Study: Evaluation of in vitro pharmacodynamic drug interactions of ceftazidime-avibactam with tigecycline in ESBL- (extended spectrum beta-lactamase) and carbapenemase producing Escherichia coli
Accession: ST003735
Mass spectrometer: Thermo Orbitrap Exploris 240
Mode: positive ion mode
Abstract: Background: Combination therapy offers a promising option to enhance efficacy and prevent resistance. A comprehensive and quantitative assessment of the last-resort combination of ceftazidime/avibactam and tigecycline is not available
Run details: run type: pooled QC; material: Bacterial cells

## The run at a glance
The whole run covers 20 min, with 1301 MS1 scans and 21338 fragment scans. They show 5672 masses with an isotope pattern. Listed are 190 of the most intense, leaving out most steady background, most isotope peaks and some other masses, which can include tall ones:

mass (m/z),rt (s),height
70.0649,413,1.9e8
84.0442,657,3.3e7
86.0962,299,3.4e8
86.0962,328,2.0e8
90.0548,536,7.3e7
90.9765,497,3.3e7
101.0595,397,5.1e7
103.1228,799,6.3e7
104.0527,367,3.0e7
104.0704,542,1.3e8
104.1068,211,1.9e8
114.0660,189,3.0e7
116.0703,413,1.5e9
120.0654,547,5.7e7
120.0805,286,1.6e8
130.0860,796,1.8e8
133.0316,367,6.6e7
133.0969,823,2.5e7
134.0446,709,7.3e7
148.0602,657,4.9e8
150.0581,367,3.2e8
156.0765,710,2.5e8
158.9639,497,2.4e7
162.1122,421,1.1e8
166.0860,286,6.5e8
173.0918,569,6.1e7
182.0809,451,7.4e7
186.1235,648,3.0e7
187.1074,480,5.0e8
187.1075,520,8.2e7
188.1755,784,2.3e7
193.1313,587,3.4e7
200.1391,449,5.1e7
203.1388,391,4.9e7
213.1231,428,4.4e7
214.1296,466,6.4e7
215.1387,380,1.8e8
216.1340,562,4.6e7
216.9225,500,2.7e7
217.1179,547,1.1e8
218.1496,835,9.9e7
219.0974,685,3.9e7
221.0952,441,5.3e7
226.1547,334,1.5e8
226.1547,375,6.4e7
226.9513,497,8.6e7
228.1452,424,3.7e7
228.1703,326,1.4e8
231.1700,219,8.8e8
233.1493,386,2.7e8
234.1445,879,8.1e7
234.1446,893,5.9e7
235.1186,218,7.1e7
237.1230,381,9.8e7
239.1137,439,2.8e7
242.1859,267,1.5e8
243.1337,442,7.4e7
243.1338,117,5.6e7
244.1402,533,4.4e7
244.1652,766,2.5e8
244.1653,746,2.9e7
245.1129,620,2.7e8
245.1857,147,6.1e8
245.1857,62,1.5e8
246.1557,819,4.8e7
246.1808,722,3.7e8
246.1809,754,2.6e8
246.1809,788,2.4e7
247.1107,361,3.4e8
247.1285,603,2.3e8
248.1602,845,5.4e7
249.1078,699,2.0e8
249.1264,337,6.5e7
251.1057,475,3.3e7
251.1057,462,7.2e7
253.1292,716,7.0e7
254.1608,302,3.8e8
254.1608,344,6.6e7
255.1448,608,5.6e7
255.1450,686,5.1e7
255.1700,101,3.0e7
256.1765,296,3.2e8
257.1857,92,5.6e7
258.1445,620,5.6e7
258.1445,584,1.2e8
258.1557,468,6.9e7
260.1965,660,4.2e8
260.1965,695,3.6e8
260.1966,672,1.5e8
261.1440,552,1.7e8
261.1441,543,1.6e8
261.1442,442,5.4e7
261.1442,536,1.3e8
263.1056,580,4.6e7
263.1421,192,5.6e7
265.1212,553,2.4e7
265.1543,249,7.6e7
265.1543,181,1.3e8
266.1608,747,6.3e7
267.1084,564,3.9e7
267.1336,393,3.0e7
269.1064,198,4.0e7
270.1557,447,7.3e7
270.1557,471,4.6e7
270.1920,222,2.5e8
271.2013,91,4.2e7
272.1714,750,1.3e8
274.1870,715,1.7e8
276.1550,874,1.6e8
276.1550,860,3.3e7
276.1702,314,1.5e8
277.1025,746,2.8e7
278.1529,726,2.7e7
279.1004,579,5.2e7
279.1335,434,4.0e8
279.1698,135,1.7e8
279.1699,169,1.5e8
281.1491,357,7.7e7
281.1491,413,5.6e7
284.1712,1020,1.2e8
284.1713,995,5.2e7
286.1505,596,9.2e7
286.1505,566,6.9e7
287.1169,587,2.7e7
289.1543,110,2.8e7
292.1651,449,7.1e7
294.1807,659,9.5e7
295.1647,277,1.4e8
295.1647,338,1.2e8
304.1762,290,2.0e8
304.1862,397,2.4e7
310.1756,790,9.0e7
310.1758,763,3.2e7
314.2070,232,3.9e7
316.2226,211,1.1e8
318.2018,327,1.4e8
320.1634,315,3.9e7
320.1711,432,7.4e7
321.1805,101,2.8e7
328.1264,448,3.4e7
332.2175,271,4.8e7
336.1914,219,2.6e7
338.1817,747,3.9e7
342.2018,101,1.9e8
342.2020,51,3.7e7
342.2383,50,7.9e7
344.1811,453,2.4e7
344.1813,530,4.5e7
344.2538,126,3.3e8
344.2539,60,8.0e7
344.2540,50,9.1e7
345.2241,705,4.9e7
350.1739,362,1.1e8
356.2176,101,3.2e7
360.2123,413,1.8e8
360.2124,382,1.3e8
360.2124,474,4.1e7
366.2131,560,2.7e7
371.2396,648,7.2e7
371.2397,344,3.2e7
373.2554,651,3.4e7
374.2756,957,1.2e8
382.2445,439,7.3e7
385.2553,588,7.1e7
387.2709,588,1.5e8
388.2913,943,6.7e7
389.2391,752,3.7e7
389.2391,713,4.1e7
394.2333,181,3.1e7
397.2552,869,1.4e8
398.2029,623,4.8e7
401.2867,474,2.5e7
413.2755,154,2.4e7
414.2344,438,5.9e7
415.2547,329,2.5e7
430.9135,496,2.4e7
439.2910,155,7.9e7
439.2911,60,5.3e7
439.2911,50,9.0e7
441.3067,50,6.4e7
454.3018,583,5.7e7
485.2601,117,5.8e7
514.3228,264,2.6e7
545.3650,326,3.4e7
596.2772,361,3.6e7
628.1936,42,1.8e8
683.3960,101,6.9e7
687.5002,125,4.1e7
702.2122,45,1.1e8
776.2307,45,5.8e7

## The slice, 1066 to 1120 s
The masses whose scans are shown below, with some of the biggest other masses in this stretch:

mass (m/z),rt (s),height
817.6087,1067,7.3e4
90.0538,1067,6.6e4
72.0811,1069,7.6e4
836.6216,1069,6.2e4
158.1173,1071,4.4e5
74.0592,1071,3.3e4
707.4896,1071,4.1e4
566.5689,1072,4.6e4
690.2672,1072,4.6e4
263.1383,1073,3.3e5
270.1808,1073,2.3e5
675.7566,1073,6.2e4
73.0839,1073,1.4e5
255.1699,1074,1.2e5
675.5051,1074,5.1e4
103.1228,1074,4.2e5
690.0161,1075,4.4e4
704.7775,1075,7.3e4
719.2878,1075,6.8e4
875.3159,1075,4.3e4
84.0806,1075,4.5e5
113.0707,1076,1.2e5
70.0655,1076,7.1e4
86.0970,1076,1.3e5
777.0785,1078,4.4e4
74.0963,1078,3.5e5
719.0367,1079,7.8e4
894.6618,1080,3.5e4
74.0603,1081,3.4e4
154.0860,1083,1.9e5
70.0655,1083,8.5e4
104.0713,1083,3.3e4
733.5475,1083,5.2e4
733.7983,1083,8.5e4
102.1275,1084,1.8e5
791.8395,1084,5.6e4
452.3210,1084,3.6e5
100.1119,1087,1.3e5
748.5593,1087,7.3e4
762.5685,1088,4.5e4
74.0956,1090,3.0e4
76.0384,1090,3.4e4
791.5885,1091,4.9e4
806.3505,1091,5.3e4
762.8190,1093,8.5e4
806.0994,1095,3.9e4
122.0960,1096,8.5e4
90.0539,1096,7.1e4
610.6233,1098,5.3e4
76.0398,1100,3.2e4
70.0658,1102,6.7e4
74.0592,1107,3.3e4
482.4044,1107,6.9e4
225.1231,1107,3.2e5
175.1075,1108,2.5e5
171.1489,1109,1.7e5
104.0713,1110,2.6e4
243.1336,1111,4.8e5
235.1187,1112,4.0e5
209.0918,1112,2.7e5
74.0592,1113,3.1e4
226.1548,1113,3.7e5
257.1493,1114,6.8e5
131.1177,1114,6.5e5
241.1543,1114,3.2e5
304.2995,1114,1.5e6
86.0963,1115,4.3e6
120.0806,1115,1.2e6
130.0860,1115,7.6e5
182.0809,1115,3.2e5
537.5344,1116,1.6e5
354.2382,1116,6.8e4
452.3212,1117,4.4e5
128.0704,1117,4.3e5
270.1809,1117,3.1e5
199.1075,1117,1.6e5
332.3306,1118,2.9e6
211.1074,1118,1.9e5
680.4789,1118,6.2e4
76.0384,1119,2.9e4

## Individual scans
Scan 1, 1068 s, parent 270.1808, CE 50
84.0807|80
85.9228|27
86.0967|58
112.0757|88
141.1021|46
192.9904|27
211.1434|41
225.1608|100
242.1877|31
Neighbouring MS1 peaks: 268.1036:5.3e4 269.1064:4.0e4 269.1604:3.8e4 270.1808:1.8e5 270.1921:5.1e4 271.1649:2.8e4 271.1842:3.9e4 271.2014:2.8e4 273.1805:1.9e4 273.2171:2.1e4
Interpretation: The ion is C13H24N3O3+.
Assigned peaks: 84.0807 C5H10N+ | 86.0967 C5H12N+ | 112.0757 C6H10NO+ | 141.1021 C7H13N2O+ | 211.1434 C11H19N2O2+ (loss of C2H5NO)

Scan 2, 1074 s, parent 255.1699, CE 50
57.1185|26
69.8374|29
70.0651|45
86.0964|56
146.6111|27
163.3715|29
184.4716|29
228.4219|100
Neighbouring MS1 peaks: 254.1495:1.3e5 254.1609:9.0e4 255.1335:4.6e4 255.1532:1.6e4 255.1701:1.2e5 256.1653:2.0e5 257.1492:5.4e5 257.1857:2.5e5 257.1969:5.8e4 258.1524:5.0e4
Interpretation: Best ion formula, uncertain: C13H23N2O3+. Some main peaks are unassigned, so the spectrum may be mixed.

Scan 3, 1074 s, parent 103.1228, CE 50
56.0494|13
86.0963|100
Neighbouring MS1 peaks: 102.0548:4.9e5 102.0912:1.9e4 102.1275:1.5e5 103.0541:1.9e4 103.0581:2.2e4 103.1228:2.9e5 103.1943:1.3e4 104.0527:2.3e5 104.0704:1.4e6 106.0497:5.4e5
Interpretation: Ion C5H15N2+, likely [M+H]+ of C5H14N2; structure open.
Chance of each structure for C5H14N2 [M+H]+: Dimethylaminopropylamine, CN(C)CCCN, p=0.23 | Cadaverine, NCCCCCN, p=0.10 | none of these, p=0.67
Assigned peaks: 56.0494 C3H6N+ | 86.0963 C5H12N+ (loss of NH3)

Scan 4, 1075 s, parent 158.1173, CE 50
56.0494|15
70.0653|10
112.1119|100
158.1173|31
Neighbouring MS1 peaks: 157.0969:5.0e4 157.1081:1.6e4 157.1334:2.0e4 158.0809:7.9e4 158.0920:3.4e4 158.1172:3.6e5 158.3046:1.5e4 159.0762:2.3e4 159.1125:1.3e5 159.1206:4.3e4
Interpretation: Ion C8H16NO2+, likely [M+H]+ of C8H15NO2; structure open.
Chance of each structure for C8H15NO2 [M+H]+: 3-ethyl-3-methylpyrrolidine-2-carboxylic acid, CCC1(C)CCNC1C(=O)O, p=0.10 | none of these, p=0.90
Assigned peaks: 56.0494 C3H6N+ | 70.0653 C4H8N+ (loss of C4H8O2) | 112.1119 C7H14N+ (loss of CH2O2) | 158.1173 precursor

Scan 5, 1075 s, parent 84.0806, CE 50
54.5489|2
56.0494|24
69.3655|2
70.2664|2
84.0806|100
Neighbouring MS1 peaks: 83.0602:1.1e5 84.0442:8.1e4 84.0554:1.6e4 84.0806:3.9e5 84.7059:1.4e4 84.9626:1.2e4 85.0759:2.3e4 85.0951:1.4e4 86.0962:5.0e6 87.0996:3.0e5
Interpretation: The ion is C5H10N+. A better scan would help confirm this.
Chance of each structure for C5H9N [M+H]+: Pentanenitrile, CCCCC#N, p=0.11 | 2-Methylbutyronitrile, CCC(C)C#N, p=0.04 | none of these, p=0.85
Assigned peaks: 56.0494 C3H6N+ (loss of C2H4) | 84.0806 precursor

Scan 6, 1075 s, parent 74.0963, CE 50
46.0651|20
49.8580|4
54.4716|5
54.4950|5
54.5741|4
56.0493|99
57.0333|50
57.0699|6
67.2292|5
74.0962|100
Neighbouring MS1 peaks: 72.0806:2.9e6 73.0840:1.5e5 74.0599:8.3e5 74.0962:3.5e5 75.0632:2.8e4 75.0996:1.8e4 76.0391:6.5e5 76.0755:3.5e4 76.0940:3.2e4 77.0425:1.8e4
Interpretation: Ion C4H12N+, likely [M+H]+ of C4H11N; structure open. The spectrum may be mixed.

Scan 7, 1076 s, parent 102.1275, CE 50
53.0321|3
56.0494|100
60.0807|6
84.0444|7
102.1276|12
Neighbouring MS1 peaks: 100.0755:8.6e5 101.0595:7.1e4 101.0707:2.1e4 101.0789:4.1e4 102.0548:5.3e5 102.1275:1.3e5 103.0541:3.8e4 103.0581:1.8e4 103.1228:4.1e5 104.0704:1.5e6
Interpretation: The ion is C6H16N+. The spectrum may be mixed.

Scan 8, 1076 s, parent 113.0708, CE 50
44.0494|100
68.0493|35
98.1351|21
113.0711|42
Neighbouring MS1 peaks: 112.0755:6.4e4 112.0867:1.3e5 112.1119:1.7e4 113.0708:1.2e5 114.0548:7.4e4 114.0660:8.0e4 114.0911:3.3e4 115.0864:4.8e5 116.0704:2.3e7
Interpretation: Ion C5H9N2O+, likely [M+H]+ of C5H8N2O; structure open.
Assigned peaks: 44.0494 C2H6N+ (loss of C3H3NO) | 68.0493 C4H6N+ (loss of CH3NO) | 113.0711 precursor

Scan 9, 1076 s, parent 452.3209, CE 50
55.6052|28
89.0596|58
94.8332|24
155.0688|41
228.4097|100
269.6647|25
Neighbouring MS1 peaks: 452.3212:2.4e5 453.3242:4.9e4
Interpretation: The ion is C22H46NO8+. A better scan would help confirm this. Some main peaks are unassigned, so the spectrum may be mixed.

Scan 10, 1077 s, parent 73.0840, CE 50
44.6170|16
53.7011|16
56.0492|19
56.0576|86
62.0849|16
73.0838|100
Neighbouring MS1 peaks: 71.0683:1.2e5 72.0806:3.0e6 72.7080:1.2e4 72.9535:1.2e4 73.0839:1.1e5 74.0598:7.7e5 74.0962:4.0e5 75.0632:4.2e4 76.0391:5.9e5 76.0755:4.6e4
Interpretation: The ion is C4H10N+. What was isolated is the M+1 isotope of that ion.

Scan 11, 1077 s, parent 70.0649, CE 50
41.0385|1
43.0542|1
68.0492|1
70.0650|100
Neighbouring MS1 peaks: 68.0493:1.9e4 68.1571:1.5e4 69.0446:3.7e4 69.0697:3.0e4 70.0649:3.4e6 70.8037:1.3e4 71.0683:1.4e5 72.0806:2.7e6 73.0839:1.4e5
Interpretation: The ion is C4H8N+.
Assigned peaks: 41.0385 C3H5+ (loss of CH3N) | 43.0542 C3H7+ (loss of HCN) | 70.0650 precursor

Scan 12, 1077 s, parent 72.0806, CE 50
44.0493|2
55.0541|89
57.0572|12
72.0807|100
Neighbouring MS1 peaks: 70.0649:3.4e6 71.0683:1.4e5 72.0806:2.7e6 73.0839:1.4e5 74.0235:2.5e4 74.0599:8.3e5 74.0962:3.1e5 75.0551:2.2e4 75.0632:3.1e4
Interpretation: The ion is C4H10N+. May be an in-source fragment.
Assigned peaks: 55.0541 C4H7+ (loss of NH3) | 72.0807 precursor

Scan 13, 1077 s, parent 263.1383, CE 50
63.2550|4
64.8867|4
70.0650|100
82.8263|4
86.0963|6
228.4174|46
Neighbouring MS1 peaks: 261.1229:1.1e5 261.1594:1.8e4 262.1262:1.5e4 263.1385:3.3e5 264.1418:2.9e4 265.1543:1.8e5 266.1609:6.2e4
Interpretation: Ion C14H19N2O3+, likely [M+H]+ of C14H18N2O3; structure open. A better scan would help confirm this.
Chance of each structure for C14H18N2O3 [M+H]+: Prolylyphenylalanine, O=C(O)C(Cc1ccccc1)NC(=O)C1CCCN1, p=0.24 | none of these, p=0.76
Assigned peaks: 70.0650 C4H8N+ | 86.0963 C5H12N+

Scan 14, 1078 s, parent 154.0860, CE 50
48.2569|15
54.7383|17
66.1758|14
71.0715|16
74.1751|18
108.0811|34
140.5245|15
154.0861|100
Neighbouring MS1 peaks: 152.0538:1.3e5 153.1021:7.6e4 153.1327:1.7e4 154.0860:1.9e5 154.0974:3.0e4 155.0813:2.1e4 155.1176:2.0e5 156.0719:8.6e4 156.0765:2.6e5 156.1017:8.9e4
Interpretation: The ion is C8H12NO2+. A better scan would help confirm this.

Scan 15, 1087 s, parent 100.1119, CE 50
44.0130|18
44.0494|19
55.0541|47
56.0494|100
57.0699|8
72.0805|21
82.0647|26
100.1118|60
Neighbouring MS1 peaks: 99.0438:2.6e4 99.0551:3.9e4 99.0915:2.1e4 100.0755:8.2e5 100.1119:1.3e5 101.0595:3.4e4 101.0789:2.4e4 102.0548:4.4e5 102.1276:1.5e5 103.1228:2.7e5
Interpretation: Ion C6H14N+, likely [M+H]+ of C6H13N; structure open.
Chance of each structure for C6H13N [M+H]+: Cyclohexylamine, NC1CCCCC1, p=0.14 | none of these, p=0.86
Assigned peaks: 44.0494 C2H6N+ (loss of C4H8) | 55.0541 C4H7+ (loss of C2H7N) | 56.0494 C3H6N+ (loss of C3H8) | 57.0699 C4H9+ (loss of C2H5N) | 72.0805 C4H10N+ (loss of C2H4) | 100.1118 precursor

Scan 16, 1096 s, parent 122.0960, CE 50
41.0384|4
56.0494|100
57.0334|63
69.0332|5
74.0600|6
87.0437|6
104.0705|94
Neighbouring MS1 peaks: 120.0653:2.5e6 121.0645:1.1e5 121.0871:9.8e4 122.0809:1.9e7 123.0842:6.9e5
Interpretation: The ion is C8H12N+. The spectrum may be mixed.

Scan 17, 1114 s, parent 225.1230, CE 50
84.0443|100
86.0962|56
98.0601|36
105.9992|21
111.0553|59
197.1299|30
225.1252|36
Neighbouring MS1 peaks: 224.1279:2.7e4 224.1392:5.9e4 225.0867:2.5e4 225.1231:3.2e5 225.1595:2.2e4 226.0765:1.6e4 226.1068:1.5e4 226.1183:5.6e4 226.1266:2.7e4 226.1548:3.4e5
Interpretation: The ion is C11H17N2O3+.
Assigned peaks: 84.0443 C4H6NO+ | 86.0962 C5H12N+ | 98.0601 C5H8NO+ | 111.0553 C5H7N2O+ | 225.1252 precursor

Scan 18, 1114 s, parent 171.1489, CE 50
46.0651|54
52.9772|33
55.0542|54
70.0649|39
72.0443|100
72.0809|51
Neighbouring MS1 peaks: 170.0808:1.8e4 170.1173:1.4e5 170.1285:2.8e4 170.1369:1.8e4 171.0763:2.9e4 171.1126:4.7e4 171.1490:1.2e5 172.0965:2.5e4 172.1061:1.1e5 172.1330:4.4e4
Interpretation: Ion C9H19N2O+, likely [M+H]+ of C9H18N2O; structure open.
Chance of each structure for C9H18N2O [M+H]+: 3-Cyclohexyl-1,1-dimethylurea, CN(C)C(=O)NC1CCCCC1, p=0.25 | none of these, p=0.75
Assigned peaks: 46.0651 C2H8N+ | 55.0542 C4H7+ | 70.0649 C4H8N+ | 72.0443 C3H6NO+ (loss of C6H13N) | 72.0809 C4H10N+ (loss of C5H9NO)

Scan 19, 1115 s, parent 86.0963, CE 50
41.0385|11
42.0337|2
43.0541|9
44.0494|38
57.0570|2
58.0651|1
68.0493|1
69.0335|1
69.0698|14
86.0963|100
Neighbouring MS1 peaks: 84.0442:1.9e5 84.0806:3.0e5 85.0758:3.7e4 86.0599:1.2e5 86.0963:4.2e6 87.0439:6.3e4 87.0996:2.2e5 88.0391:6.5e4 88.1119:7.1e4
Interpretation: The ion is C5H12N+.
Assigned peaks: 41.0385 C3H5+ (loss of C2H7N) | 42.0337 C2H4N+ (loss of C3H8) | 43.0541 C3H7+ (loss of C2H5N) | 44.0494 C2H6N+ (loss of C3H6) | 69.0698 C5H9+ (loss of NH3) | 86.0963 precursor

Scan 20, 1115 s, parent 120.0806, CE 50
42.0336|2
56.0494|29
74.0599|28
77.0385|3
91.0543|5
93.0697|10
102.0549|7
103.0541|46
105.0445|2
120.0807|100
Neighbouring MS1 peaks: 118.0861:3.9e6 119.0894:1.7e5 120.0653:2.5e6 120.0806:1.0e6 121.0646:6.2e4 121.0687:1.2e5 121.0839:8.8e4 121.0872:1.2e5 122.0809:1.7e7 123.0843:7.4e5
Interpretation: The ion is C8H10N+. May be an in-source fragment.
Assigned peaks: 42.0336 C2H4N+ (loss of C6H6) | 56.0494 C3H6N+ (loss of C5H4) | 77.0385 C6H5+ (loss of C2H5N) | 91.0543 C7H7+ (loss of CH3N) | 93.0697 C7H9+ (loss of HCN) | 103.0541 C8H7+ (loss of NH3) | 120.0807 precursor

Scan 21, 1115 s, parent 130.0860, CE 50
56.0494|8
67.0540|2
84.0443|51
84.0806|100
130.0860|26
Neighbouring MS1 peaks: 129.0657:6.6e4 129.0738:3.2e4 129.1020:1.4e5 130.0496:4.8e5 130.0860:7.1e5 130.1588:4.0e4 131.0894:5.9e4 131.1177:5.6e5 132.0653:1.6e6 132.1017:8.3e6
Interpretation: The ion is C6H12NO2+. Class: Carboxylic acids and derivatives.
Assigned peaks: 56.0494 C3H6N+ (loss of C3H6O2) | 84.0443 C4H6NO+ (loss of C2H6O) | 84.0806 C5H10N+ (loss of CH2O2) | 130.0860 precursor

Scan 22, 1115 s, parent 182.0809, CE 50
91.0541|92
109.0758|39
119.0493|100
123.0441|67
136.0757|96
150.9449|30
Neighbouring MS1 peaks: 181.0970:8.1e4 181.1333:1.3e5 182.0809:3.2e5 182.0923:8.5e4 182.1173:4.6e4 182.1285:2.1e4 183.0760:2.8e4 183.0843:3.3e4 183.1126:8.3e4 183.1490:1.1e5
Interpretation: C9H11NO3, seen as [M+H]+; assigned to Tyrosine, NC(Cc1ccc(O)cc1)C(=O)O.
Chance of each structure for C9H11NO3 [M+H]+: Tyrosine, NC(Cc1ccc(O)cc1)C(=O)O, p=0.92 | none of these, p=0.08
Assigned peaks: 91.0541 C7H7+ benzyl/tropylium | 119.0493 C8H7O+ (loss of CH5NO2) | 123.0441 C7H7O2+ (loss of C2H5NO) | 136.0757 C8H10NO+ tyrosine immonium

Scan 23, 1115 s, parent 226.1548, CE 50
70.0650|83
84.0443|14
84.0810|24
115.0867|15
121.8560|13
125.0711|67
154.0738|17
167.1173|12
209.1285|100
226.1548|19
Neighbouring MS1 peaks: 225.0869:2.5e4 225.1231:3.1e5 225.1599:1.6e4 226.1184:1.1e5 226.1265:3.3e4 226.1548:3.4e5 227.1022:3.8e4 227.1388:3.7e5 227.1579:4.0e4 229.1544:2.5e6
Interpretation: The ion is C11H20N3O2+.
Assigned peaks: 70.0650 C4H8N+ | 84.0443 C4H6NO+ | 84.0810 C5H10N+ | 115.0867 C5H11N2O+ | 125.0711 C6H9N2O+ | 154.0738 C7H10N2O2+• | 167.1173 C9H15N2O+ (loss of C2H5NO) | 209.1285 C11H17N2O2+ (loss of NH3) | 226.1548 precursor

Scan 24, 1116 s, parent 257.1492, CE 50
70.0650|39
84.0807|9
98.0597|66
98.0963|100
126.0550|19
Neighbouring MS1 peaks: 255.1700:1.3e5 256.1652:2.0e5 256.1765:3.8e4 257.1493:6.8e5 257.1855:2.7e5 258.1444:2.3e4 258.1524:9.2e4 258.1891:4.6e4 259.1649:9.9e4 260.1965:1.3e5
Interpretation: Ion C12H21N2O4+, likely [M+H]+ of C12H20N2O4; structure open. Class: Carboxylic acids and derivatives.
Chance of each structure for C12H20N2O4 [M+H]+: CCC(C)C(NC(=O)CN1CCCC1=O)C(=O)O, p=0.10 | CC(C)CC(NC(=O)C1CCCN1C=O)C(=O)O (in silico), p=0.06 | CCC(C)C(NC(=O)C1CCCN1C=O)C(=O)O (in silico), p=0.05 | CC(C)CC(NC(=O)CN1CCCC1=O)C(=O)O, p=0.03 | none of these, p=0.76
Assigned peaks: 70.0650 C4H8N+ | 84.0807 C5H10N+ | 98.0597 C5H8NO+ | 98.0963 C6H12N+ | 126.0550 C6H8NO2+

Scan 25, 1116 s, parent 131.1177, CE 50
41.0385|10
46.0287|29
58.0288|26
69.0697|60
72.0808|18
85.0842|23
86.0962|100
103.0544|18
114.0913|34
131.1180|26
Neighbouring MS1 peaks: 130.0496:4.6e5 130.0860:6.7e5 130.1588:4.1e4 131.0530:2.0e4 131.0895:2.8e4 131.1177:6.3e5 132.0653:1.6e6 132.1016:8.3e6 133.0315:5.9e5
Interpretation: Ion C6H15N2O+, likely [M+H]+ of C6H14N2O; structure open. Class: Carboxylic acids and derivatives.
Chance of each structure for C6H14N2O [M+H]+: N-(5-aminopentyl)formamide, NCCCCCNC=O, p=0.45 | none of these, p=0.55
Assigned peaks: 41.0385 C3H5+ (loss of C3H10N2O) | 46.0287 CH4NO+ (loss of C5H11N) | 58.0288 C2H4NO+ (loss of C4H11N) | 69.0697 C5H9+ (loss of CH6N2O) | 72.0808 C4H10N+ (loss of C2H5NO) | 86.0962 C5H12N+ (loss of CH3NO) | 114.0913 C6H12NO+ (loss of NH3) | 131.1180 precursor

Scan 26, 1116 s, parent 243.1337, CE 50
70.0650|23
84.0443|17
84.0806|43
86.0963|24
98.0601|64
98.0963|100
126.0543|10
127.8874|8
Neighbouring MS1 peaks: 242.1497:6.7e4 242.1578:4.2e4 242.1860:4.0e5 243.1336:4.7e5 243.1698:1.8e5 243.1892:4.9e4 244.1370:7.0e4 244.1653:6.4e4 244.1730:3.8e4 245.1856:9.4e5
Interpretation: The ion is C11H19N2O4+.
Assigned peaks: 70.0650 C4H8N+ | 84.0443 C4H6NO+ | 84.0806 C5H10N+ | 86.0963 C5H12N+ | 98.0601 C5H8NO+ | 98.0963 C6H12N+ | 126.0543 C6H8NO2+

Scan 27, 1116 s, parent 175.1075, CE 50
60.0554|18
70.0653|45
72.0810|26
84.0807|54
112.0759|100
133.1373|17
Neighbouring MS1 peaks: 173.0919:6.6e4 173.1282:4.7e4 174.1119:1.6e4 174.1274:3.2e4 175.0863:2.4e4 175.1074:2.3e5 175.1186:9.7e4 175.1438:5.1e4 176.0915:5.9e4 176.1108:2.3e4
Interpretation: The ion is C7H15N2O3+. Class: Carboxylic acids and derivatives.
Chance of each structure for C7H14N2O3 [M+H]+: N-epsilon-Formyl-L-lysine, NC(CCCCNC=O)C(=O)O, p=0.20 | none of these, p=0.80
Assigned peaks: 70.0653 C4H8N+ | 72.0810 C4H10N+ | 84.0807 C5H10N+ (loss of C2H5NO3) | 112.0759 C6H10NO+ (loss of CH5NO2)

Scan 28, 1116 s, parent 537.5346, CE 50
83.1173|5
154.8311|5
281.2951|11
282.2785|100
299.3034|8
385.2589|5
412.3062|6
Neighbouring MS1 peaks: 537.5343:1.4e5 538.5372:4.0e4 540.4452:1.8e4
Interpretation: Ion C34H69N2O2+, likely [M+H]+ of C34H68N2O2; structure open.
Chance of each structure for C34H68N2O2 [M+H]+: N-[2-(hexadecanoylamino)ethyl]hexadecanamide, CCCCCCCCCCCCCCCC(=O)NCCNC(=O)CCCCCCCCCCCCCCC, p=0.55 | 2-hexyl-N-[2-(2-hexyldecanoylamino)ethyl]decanamide, CCCCCCCCC(CCCCCC)C(=O)NCCNC(=O)C(CCCCCC)CCCCCCCC, p=0.04 | none of these, p=0.41
Assigned peaks: 281.2951 C18H37N2+ | 282.2785 C18H36NO+

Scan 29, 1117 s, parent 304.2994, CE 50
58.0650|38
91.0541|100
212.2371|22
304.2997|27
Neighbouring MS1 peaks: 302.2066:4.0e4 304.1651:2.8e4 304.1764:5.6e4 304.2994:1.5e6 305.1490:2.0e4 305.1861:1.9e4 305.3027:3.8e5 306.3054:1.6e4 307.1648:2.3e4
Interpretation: Benzododecinium, CCCCCCCCCCCC[N+](C)(C)Cc1ccccc1 or a close isomer (C21H38N, [M]+).
Assigned peaks: 58.0650 C3H8N+ | 91.0541 C7H7+ | 212.2371 C14H30N+ (loss of C7H8) | 304.2997 precursor

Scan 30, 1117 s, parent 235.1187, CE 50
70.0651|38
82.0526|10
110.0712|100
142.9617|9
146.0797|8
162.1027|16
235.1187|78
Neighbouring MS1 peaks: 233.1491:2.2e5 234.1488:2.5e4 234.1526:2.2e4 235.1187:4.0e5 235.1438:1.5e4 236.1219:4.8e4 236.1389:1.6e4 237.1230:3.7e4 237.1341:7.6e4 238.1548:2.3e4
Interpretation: The ion is C11H15N4O2+. Class: Carboxylic acids and derivatives.
Assigned peaks: 70.0651 C4H8N+ | 110.0712 C5H8N3+ | 162.1027 C9H12N3+ (loss of C2H3NO2) | 235.1187 precursor

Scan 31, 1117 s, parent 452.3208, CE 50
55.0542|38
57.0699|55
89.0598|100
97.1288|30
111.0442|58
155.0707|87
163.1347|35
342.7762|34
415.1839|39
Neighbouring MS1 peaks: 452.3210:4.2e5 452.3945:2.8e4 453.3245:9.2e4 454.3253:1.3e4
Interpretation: The ion is C22H46NO8+.
Assigned peaks: 55.0542 C4H7+ | 57.0699 C4H9+ | 89.0598 C4H9O2+ | 111.0442 C6H7O2+ | 155.0707 C8H11O3+ | 163.1347 C11H17N+•

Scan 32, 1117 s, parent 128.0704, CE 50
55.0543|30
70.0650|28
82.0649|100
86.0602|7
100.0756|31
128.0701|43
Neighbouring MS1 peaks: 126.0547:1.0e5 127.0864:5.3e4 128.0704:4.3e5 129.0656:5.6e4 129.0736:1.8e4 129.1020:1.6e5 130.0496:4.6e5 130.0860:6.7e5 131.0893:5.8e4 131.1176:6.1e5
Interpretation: Ion C6H10NO2+, likely [M+H]+ of C6H9NO2; structure open.
Assigned peaks: 55.0543 C4H7+ (loss of C2H3NO2) | 70.0650 C4H8N+ (loss of C2H2O2) | 82.0649 C5H8N+ (loss of CH2O2) | 86.0602 C4H8NO+ (loss of C2H2O) | 100.0756 C5H10NO+ (loss of CO) | 128.0701 precursor

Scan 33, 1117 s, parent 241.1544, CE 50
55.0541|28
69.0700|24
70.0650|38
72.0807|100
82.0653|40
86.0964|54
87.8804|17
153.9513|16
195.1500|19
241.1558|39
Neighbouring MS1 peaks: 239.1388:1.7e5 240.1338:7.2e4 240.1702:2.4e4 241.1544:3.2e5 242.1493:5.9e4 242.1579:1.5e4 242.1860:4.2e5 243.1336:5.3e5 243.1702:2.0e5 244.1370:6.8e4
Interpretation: The ion is C12H21N2O3+.
Assigned peaks: 55.0541 C4H7+ | 69.0700 C5H9+ | 70.0650 C4H8N+ | 72.0807 C4H10N+ | 82.0653 C5H8N+ | 86.0964 C5H12N+ | 241.1558 precursor

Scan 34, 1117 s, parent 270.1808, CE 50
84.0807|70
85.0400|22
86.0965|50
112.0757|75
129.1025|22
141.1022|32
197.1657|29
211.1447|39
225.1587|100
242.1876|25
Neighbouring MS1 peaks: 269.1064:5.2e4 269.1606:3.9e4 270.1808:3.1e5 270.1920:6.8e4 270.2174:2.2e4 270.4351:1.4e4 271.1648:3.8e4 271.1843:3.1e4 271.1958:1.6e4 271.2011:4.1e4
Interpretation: The ion is C13H24N3O3+.
Assigned peaks: 84.0807 C5H10N+ | 85.0400 C3H5N2O+ | 86.0965 C5H12N+ | 112.0757 C6H10NO+ | 129.1025 C6H13N2O+ | 141.1022 C7H13N2O+ | 211.1447 C11H19N2O2+ (loss of C2H5NO) | 225.1587 C12H21N2O2+ (loss of CH3NO)

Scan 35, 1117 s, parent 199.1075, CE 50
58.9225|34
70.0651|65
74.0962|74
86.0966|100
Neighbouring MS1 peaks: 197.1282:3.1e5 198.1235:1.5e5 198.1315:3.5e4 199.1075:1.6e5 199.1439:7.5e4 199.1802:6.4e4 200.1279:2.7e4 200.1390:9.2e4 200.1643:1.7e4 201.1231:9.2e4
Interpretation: The ion is C9H15N2O3+.
Assigned peaks: 70.0651 C4H8N+ | 74.0962 C4H12N+ | 86.0966 C5H12N+

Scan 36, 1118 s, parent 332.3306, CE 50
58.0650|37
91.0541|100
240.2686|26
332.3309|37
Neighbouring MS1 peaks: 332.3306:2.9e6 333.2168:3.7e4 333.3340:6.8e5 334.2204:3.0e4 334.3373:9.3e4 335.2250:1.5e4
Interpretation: Benzyl-dimethyl-tetradecylammonium, CCCCCCCCCCCCCC[N+](C)(C)Cc1ccccc1 or a close isomer (C23H42N, [M]+). Class: Benzene and substituted derivatives.
Assigned peaks: 58.0650 C3H8N+ | 91.0541 C7H7+ | 240.2686 C16H34N+ (loss of C7H8) | 332.3309 precursor

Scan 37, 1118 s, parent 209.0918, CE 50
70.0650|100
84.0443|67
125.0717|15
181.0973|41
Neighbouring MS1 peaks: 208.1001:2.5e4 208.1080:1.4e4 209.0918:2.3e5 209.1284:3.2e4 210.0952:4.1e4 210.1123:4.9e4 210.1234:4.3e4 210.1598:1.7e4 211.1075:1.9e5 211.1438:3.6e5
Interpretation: The ion is C10H13N2O3+. Class: Carboxylic acids and derivatives.
Chance of each structure: 1,7-diazatricyclo[7.3.0.03,7]dodecane-2,6,8-trione, O=C1C2CCC(=O)N2C(=O)C2CCCN12 as [M+H]+, p=0.21 | Cyclo(Pro-Glu), O=C(O)CCC1NC(=O)C2CCCN2C1=O as [M+H-H2O]+, p=0.10 | PyroGlu-Pro, O=C1CCC(C(=O)N2CCCC2C(=O)O)N1 as [M+H-H2O]+, p=0.06 | none of these, p=0.63
Assigned peaks: 70.0650 C4H8N+ | 84.0443 C4H6NO+ | 125.0717 C6H9N2O+ (loss of C4H4O2) | 181.0973 C9H13N2O2+ (loss of CO)

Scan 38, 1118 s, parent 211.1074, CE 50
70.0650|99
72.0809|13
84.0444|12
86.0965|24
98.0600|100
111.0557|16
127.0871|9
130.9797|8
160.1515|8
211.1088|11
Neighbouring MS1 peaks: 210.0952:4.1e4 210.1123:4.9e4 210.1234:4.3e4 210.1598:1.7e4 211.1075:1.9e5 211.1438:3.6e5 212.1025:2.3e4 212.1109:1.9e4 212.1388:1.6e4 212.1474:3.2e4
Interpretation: The ion is C10H15N2O3+.
Chance of each structure for C10H14N2O3 [M+H]+: Cyclic-Pro-hyp, O=C1C2CC(O)CN2C(=O)C2CCCN12, p=0.10 | none of these, p=0.90
Assigned peaks: 70.0650 C4H8N+ | 72.0809 C4H10N+ | 84.0444 C4H6NO+ | 86.0965 C5H12N+ | 98.0600 C5H8NO+ | 111.0557 C5H7N2O+ | 127.0871 C6H11N2O+ (loss of C4H4O2) | 211.1088 precursor

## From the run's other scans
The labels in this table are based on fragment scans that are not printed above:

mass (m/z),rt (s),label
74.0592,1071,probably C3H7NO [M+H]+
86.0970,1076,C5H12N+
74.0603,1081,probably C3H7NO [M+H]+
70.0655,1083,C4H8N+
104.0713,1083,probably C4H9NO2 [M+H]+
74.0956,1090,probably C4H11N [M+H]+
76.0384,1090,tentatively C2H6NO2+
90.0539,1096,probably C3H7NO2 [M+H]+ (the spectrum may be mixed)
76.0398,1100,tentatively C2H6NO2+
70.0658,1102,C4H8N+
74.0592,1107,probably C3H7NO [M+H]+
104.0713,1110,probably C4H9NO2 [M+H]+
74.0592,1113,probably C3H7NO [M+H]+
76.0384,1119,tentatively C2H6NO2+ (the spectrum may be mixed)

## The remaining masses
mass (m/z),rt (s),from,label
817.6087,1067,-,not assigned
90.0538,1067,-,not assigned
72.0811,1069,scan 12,C4H10N+
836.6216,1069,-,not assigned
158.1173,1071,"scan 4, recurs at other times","probably C8H15NO2 [M+H]+ (perhaps background, or a peak's tail)"
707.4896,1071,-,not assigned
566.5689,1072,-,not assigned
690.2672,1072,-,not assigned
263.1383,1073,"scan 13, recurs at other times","probably C14H18N2O3 [M+H]+ (perhaps background, or a peak's tail)"
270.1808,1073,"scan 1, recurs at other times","C13H24N3O3+ (perhaps background, or a peak's tail)"
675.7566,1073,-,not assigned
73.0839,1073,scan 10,perhaps an isotope peak of C4H10N+
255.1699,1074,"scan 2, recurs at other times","tentatively C13H23N2O3+ (the spectrum may be mixed) (perhaps background, or a peak's tail)"
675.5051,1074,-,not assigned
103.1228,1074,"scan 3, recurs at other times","probably C5H14N2 [M+H]+ (perhaps background, or a peak's tail)"
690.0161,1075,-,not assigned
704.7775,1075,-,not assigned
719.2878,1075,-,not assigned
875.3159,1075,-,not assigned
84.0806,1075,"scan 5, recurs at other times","probably C5H10N+ (perhaps background, or a peak's tail)"
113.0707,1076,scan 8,probably C5H8N2O [M+H]+
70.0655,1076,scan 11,C4H8N+
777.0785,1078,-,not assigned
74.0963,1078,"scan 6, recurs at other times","probably C4H11N [M+H]+ (the spectrum may be mixed) (perhaps background, or a peak's tail)"
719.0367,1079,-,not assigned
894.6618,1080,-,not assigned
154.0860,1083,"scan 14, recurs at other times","probably C8H12NO2+ (perhaps background, or a peak's tail)"
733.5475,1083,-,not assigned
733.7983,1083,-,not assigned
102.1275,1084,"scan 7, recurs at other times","probably C6H16N+ (the spectrum may be mixed) (perhaps background, or a peak's tail)"
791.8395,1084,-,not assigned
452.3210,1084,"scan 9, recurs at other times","probably C22H46NO8+ (the spectrum may be mixed) (perhaps background, or a peak's tail)"
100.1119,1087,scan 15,probably C6H13N [M+H]+
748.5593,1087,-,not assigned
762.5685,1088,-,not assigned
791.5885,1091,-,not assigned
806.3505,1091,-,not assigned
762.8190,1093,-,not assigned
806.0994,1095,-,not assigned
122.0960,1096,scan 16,probably C8H12N+ (the spectrum may be mixed)
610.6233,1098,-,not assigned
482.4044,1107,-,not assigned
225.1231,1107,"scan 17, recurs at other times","C11H17N2O3+ (perhaps background, or a peak's tail)"
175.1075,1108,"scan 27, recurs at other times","C7H15N2O3+ (perhaps background, or a peak's tail)"
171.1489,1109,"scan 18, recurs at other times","probably C9H18N2O [M+H]+ (perhaps background, or a peak's tail)"
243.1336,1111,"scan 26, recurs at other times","C11H19N2O4+ (perhaps background, or a peak's tail)"
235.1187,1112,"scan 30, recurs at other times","C11H15N4O2+ (perhaps background, or a peak's tail)"
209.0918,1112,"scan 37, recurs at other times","C10H13N2O3+ (perhaps background, or a peak's tail)"
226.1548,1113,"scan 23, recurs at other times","C11H20N3O2+ (perhaps background, or a peak's tail)"
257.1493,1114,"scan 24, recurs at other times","probably C12H20N2O4 [M+H]+ (perhaps background, or a peak's tail)"
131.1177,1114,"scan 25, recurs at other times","probably C6H14N2O [M+H]+ (perhaps background, or a peak's tail)"
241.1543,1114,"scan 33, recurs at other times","C12H21N2O3+ (perhaps background, or a peak's tail)"
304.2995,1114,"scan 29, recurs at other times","Benzododecinium or an isomer, C21H38N [M]+, usually a lab contaminant (perhaps background, or a peak's tail)"
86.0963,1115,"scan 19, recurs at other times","C5H12N+ (perhaps background, or a peak's tail)"
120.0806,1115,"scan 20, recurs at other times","C8H10N+ (perhaps background, or a peak's tail)"
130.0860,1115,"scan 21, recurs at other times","C6H12NO2+ (perhaps background, or a peak's tail)"
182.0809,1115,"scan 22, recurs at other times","Tyrosine, C9H11NO3 [M+H]+ (perhaps background, or a peak's tail)"
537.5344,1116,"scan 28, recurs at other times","probably C34H68N2O2 [M+H]+ (perhaps background, or a peak's tail)"
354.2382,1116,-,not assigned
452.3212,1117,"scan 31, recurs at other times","C22H46NO8+ (perhaps background, or a peak's tail)"
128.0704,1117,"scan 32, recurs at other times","probably C6H9NO2 [M+H]+ (perhaps background, or a peak's tail)"
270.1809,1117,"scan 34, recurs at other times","C13H24N3O3+ (perhaps background, or a peak's tail)"
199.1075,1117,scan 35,C9H15N2O3+
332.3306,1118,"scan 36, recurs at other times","Benzyl-dimethyl-tetradecylammonium or an isomer, C23H42N [M]+, usually a lab contaminant (perhaps background, or a peak's tail)"
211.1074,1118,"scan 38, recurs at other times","C10H15N2O3+ (perhaps background, or a peak's tail)"
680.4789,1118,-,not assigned